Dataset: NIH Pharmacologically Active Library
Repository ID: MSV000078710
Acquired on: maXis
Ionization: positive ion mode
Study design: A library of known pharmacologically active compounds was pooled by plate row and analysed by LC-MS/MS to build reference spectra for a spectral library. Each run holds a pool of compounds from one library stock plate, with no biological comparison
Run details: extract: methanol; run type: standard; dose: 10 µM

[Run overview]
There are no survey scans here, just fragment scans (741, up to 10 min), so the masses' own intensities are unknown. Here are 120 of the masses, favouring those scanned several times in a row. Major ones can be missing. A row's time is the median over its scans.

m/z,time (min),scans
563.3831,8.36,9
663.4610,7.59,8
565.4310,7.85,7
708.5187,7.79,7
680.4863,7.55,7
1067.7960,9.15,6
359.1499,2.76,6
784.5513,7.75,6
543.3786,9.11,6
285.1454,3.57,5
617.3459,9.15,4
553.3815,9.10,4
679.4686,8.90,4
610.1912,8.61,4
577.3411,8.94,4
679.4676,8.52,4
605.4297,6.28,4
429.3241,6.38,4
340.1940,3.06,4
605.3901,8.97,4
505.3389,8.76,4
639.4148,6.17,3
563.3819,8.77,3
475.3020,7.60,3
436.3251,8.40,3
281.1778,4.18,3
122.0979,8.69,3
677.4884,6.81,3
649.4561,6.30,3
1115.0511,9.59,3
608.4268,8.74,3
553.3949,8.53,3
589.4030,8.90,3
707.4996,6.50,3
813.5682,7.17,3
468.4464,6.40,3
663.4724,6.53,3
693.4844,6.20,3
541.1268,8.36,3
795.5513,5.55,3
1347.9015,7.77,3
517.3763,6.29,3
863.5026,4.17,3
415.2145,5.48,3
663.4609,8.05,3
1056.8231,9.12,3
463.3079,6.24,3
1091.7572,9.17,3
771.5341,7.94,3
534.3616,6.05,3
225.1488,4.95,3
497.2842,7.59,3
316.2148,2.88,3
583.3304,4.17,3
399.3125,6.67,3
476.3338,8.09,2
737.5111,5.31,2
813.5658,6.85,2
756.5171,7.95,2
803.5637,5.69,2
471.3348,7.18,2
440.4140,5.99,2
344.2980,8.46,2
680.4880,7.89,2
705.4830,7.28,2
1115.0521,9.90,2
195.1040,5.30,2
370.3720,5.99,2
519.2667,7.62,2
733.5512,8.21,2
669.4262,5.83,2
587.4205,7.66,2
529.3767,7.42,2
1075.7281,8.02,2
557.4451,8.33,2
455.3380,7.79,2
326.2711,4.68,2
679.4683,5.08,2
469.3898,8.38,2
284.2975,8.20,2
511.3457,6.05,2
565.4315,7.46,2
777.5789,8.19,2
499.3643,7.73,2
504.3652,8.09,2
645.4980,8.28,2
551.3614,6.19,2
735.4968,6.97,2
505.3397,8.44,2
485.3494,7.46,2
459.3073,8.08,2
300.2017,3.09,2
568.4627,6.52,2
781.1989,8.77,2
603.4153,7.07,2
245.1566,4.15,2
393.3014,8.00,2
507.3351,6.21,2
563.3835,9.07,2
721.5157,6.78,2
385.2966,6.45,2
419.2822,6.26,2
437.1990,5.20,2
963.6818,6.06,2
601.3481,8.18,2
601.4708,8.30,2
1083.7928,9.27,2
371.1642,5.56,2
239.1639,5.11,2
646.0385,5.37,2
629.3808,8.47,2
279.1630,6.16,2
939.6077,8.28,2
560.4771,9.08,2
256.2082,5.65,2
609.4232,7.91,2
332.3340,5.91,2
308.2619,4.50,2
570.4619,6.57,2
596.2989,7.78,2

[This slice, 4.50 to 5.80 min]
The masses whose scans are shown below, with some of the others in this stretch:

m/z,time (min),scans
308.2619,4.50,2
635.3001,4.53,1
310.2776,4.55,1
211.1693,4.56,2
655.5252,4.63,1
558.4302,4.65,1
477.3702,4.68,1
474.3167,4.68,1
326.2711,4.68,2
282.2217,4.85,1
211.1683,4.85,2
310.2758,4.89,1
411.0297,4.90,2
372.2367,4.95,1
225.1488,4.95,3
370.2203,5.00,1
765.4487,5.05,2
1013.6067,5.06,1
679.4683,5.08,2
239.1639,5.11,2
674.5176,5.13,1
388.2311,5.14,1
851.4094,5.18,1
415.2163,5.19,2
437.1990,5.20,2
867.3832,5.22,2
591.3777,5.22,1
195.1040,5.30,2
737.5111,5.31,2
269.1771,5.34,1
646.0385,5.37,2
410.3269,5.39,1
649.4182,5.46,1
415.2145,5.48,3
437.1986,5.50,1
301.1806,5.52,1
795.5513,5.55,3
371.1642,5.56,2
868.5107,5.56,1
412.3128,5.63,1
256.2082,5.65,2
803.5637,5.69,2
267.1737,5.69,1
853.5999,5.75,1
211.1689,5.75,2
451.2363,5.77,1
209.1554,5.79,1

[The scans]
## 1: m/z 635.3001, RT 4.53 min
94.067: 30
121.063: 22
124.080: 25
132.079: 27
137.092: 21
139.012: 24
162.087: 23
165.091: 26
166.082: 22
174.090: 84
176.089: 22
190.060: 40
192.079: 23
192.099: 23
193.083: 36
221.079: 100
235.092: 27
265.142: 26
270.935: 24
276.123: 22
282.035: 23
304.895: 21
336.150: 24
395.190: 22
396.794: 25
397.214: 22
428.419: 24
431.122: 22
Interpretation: Likely rescinnamine, COC(=O)C1C2CC3c4[nH]c5cc(OC)ccc5c4CCN3CC2CC(OC(=O)C=Cc2cc(OC)c(OC)c(OC)c2)C1OC (C35H42N2O9, [M+H]+).
Fragment ions: 431.122 C24H19N2O6+ | 276.123 C15H18NO4+ | 265.142 C15H21O4+ | 235.092 C8H15N2O6+ | 221.079 C12H13O4+ | 193.083 C6H13N2O5+ | 192.079 C14H10N+ | 174.090 C11H12NO+ | 165.091 C10H13O2+ | 139.012 C5H3N2O3+ | 137.092 C4H13N2O3+ | 132.079 C9H10N+ | 121.063 C8H9O+
Chance of each structure for C35H42N2O9 [M+H]+: rescinnamine, COC(=O)C1C2CC3c4[nH]c5cc(OC)ccc5c4CCN3CC2CC(OC(=O)C=Cc2cc(OC)c(OC)c(OC)c2)C1OC (0.75) | COc1ccc2c3c([nH]c2c1)C1CC2C(CN1CC3)C(OC(=O)C=Cc1cc(OC)c(OC)c(OC)c1)CC(OC)C2OC(C)=O (0.04) | not listed (0.21)

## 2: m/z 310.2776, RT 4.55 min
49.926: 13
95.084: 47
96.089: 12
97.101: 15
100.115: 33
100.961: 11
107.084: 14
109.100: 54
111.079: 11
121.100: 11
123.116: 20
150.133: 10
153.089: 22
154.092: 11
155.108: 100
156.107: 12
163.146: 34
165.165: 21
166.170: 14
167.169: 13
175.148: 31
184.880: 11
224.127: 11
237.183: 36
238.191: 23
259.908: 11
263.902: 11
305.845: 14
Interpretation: Tentative composition C19H36NO2+.
Fragment ions: 237.183 C15H25O2+ (loss of C4H11N) | 165.165 C12H21+ | 163.146 C12H19+ | 155.108 C9H15O2+ | 153.089 C9H13O2+ | 123.116 C9H15+ | 121.100 C9H13+ | 111.079 C7H11O+ | 109.100 C8H13+ | 107.084 C8H11+ | 97.101 C7H13+ | 95.084 C7H11+

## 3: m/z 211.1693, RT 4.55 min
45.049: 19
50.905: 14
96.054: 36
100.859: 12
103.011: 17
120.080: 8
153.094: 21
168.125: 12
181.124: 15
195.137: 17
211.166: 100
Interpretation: Tentatively altretamine, CN(C)c1nc(N(C)C)nc(N(C)C)n1 (C9H18N6, [M+H]+).

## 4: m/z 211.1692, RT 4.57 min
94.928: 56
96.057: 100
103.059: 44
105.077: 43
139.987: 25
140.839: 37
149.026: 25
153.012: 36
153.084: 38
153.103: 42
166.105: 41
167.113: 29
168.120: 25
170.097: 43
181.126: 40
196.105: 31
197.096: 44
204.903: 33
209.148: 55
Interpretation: Tentatively altretamine, CN(C)c1nc(N(C)C)nc(N(C)C)n1 or a related isomer (C9H18N6, [M+H]+). Much of the strong signal is not assigned to this ion.

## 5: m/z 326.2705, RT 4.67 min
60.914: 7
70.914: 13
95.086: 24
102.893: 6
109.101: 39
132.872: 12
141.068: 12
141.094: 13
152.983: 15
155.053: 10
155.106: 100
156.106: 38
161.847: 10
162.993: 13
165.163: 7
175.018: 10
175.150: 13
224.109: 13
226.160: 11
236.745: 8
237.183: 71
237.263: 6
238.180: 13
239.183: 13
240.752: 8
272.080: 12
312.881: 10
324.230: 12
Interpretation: Tentative composition C19H36NO3+.
Fragment ions: 238.180 C14H24NO2+ (loss of C5H12O) | 237.183 C15H25O2+ (loss of C4H11NO) | 165.163 C12H21+ | 155.106 C9H15O2+ | 141.068 C11H9+ | 109.101 C8H13+ | 95.086 C7H11+

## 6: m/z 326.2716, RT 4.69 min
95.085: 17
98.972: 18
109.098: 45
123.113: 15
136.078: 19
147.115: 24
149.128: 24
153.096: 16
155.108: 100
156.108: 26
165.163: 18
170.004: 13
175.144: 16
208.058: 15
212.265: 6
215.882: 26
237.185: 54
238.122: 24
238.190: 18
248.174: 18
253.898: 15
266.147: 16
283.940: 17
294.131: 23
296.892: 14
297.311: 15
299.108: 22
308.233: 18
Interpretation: Tentative composition C19H36NO3+. Much of the strong signal is not assigned to this ion.

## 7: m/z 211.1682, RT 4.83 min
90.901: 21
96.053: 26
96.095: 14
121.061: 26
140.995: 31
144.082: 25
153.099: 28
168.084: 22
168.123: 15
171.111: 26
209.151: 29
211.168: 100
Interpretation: Tentative composition C9H19N6+.

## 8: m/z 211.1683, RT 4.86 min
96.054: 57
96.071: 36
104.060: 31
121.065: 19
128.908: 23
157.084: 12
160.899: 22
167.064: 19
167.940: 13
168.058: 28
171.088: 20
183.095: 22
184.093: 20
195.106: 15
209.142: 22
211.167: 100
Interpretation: Tentatively altretamine, CN(C)c1nc(N(C)C)nc(N(C)C)n1 or a related isomer (C9H18N6, [M+H]+). Much of the strong signal is not assigned to this ion.

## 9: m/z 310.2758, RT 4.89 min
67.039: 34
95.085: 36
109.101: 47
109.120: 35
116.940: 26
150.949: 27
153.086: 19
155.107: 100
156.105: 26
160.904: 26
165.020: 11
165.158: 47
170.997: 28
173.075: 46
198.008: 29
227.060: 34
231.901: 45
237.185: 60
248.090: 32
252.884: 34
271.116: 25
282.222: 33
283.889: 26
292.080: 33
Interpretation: Tentative composition C19H36NO2+. Much of the strong signal is not assigned to this ion.

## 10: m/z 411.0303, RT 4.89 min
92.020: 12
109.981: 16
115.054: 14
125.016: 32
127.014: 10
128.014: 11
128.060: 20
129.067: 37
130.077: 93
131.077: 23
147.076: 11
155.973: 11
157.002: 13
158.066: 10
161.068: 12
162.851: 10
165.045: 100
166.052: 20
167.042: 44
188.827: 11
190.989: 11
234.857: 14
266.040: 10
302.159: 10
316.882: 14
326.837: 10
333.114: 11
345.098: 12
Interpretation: Tentatively Butoconazole, Clc1ccc(CCC(Cn2ccnc2)Sc2c(Cl)cccc2Cl)cc1 (C19H17Cl3N2S, [M+H]+). Likely class: Benzene and substituted derivatives. A better scan would help confirm this.
Fragment ions: 115.054 C9H7+
Chance of each structure for C19H17Cl3N2S [M+H]+: Butoconazole, Clc1ccc(CCC(Cn2ccnc2)Sc2c(Cl)cccc2Cl)cc1 (0.57) | Clc1ccc(CCC(Cn2ccnc2)Sc2cccc(Cl)c2Cl)cc1 (0.06) | not listed (0.37)

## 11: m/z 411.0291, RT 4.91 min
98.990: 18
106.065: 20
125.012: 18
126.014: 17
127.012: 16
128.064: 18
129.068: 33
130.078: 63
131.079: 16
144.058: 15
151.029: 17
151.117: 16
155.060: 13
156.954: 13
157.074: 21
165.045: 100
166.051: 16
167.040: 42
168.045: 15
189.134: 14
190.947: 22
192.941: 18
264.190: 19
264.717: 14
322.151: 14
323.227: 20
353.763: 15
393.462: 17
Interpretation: Tentatively Butoconazole, Clc1ccc(CCC(Cn2ccnc2)Sc2c(Cl)cccc2Cl)cc1 (C19H17Cl3N2S, [M+H]+). Likely class: Benzene and substituted derivatives.
Fragment ions: 190.947 C7H5Cl2S+ | 157.074 C10H9N2+ | 144.058 C7H11ClN+ | 129.068 C10H9+ | 126.014 C3H9ClNS+ | 106.065 C7H8N+
Chance of each structure for C19H17Cl3N2S [M+H]+: Butoconazole, Clc1ccc(CCC(Cn2ccnc2)Sc2c(Cl)cccc2Cl)cc1 (0.61) | Clc1ccc(CCC(Cn2ccnc2)Sc2cccc(Cl)c2Cl)cc1 (0.07) | not listed (0.32)

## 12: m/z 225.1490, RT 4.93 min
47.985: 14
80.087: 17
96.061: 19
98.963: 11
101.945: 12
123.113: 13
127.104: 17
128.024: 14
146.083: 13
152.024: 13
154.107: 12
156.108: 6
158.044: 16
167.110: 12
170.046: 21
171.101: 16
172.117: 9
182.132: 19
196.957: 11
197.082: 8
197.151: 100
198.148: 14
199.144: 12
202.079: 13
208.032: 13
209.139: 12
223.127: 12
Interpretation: Tentative composition C13H21O3+. A better scan would help confirm this. Much of the strong signal is not assigned to this ion.

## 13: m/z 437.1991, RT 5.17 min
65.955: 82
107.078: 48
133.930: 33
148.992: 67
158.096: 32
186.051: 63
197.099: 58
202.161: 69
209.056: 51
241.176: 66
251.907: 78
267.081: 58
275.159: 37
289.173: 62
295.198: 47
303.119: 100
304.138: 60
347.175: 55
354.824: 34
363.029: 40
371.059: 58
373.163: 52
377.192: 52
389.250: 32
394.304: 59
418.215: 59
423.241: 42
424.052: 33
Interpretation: Tentative composition C24H30NaO6+. This ion alone may not settle the call. Much of the strong signal is not assigned to this ion.

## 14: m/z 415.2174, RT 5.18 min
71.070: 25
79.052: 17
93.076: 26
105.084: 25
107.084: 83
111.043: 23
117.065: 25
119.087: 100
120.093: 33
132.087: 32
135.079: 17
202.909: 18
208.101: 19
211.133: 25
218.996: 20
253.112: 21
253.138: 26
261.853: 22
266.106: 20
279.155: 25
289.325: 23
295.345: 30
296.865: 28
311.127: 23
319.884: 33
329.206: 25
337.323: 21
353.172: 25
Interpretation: Tentative composition C24H32ClN2O2+. A better scan would help confirm this.
Fragment ions: 329.206 C22H30Cl+ (loss of C2H2N2O2) | 311.127 C19H20ClN2+ | 253.112 C13H18ClN2O+ | 135.079 C9H11O+ | 119.087 C9H11+ | 117.065 C4H9N2O2+ | 111.043 C6H7O2+ | 107.084 C8H11+ | 79.052 C6H7+

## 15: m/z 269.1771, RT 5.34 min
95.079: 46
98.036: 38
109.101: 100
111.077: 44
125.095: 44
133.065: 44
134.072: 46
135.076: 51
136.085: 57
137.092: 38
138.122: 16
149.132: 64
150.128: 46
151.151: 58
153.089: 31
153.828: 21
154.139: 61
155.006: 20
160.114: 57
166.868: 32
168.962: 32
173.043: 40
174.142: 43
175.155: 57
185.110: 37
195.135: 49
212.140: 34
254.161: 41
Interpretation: Tentative composition C15H25O4+. A better scan would help confirm this. Much of the strong signal is not assigned to this ion.

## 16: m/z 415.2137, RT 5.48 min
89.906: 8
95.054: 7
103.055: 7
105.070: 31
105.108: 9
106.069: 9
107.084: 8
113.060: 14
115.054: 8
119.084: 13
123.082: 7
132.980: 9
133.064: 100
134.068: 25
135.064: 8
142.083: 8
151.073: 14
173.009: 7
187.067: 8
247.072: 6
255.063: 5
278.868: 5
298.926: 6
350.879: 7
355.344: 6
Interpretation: Tentative composition C22H32NaO6+. A better scan would help confirm this.
Fragment ions: 255.063 C13H12NaO4+ | 173.009 C6H5O6+ | 151.073 C7H12NaO2+ | 135.064 C5H11O4+ | 133.064 C9H9O+ | 123.082 C8H11O+ | 115.054 C9H7+ | 113.060 C6H9O2+ | 105.070 C8H9+ | 103.055 C8H7+
Chance of each structure for C22H32O6 [M+Na]+: CC(=O)OCC(=CC(=O)O)CCC1C(C=O)=CC(O)C2C(C)(C)CCCC12C (0.21) | not listed (0.79)

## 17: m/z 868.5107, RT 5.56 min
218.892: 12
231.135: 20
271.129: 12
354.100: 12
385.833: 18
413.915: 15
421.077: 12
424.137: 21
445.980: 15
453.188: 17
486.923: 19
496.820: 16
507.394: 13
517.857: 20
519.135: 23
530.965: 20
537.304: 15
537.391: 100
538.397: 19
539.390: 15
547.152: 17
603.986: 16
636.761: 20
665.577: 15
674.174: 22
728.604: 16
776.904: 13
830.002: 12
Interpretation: Tentative composition C45H74NO15+. A better scan would help confirm this.
Fragment ions: 539.390 C31H55O7+ | 537.391 C35H53O4+ | 537.304 C29H45O9+ | 519.135 C21H27O15+ | 507.394 C27H55O8+ | 424.137 C23H22NO7+ | 421.077 C19H17O11+ | 231.135 C15H19O2+

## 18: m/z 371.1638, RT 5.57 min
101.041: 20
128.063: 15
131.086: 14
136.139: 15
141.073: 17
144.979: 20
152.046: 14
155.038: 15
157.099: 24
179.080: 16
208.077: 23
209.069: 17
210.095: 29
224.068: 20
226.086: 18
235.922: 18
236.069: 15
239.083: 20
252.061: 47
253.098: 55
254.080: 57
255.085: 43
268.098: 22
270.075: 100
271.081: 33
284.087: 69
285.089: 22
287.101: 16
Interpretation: Tentative composition C20H23N2O5+.
Fragment ions: 287.101 C15H15N2O4+ (loss of C5H8O) | 270.075 C15H12NO4+ | 254.080 C15H12NO3+ | 253.098 C15H13N2O2+ | 236.069 C15H10NO2+ | 226.086 C14H12NO2+ | 209.069 C13H9N2O+ | 208.077 C14H10NO+ | 179.080 C9H11N2O2+ | 157.099 C12H13+ | 131.086 C10H11+

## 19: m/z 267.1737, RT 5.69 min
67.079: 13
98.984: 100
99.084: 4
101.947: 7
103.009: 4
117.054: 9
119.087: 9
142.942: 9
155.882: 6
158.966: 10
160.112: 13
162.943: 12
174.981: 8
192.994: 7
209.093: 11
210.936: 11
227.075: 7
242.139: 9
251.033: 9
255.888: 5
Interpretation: C12H28O4P+; most likely C12H27O4P as [M+H]+. No structure assigned. Likely class: Organic phosphoric acids and derivatives. A better scan would help confirm this.
Fragment ions: 209.093 C8H18O4P+ (loss of C4H10) | 98.984 H4O4P+

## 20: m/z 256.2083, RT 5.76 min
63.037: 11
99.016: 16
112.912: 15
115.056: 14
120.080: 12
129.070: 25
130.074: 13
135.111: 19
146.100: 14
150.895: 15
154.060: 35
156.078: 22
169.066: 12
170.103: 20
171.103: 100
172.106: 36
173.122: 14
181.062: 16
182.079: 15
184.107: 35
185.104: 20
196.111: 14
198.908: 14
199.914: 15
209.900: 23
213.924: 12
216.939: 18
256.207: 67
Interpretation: Tentative composition C18H26N+. A better scan would help confirm this. Much of the strong signal is not assigned to this ion.

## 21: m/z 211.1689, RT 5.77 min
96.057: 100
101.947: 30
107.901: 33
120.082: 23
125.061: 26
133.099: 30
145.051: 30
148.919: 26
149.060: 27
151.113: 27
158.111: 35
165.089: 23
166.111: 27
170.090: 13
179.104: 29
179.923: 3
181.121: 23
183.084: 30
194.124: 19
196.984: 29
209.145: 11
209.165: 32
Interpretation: Tentative composition C9H19N6+. A better scan would help confirm this. Much of the strong signal is not assigned to this ion.

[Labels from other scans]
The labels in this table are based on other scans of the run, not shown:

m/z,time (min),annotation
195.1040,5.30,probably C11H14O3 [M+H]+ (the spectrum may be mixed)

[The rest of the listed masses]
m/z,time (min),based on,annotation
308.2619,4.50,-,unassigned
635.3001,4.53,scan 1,"likely rescinnamine, C35H42N2O9 [M+H]+"
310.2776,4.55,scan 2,tentatively C19H36NO2+
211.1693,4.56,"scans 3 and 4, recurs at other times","tentatively altretamine, C9H18N6 [M+H]+ (perhaps background, or a peak's tail)"
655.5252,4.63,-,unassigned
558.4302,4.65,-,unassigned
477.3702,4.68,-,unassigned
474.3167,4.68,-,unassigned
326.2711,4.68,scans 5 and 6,tentatively C19H36NO3+
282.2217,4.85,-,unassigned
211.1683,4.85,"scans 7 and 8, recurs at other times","tentatively altretamine or an isomer, C9H18N6 [M+H]+ (the spectrum may be mixed) (perhaps background, or a peak's tail)"
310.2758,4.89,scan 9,tentatively C19H36NO2+ (the spectrum may be mixed)
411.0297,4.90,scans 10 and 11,"tentatively Butoconazole, C19H17Cl3N2S [M+H]+"
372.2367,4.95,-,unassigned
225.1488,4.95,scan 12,tentatively C13H21O3+ (the spectrum may be mixed)
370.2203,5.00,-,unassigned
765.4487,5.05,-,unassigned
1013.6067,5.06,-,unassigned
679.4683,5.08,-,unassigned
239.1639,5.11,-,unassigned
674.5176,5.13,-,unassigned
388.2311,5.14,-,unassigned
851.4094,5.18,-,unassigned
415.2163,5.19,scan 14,tentatively C24H32ClN2O2+
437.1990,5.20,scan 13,tentatively C24H30NaO6+ (the spectrum may be mixed)
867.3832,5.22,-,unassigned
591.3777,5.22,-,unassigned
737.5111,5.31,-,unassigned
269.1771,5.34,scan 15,tentatively C15H25O4+ (the spectrum may be mixed)
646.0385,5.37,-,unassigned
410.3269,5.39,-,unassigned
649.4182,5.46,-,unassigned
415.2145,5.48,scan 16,tentatively C22H32NaO6+
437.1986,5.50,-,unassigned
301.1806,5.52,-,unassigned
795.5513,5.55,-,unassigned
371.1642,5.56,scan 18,tentatively C20H23N2O5+
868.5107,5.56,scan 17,tentatively C45H74NO15+
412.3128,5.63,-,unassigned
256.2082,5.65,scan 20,tentatively C18H26N+ (the spectrum may be mixed)
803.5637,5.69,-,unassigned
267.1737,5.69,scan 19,probably C12H27O4P [M+H]+
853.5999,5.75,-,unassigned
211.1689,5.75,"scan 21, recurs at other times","tentatively C9H19N6+ (the spectrum may be mixed) (perhaps background, or a peak's tail)"
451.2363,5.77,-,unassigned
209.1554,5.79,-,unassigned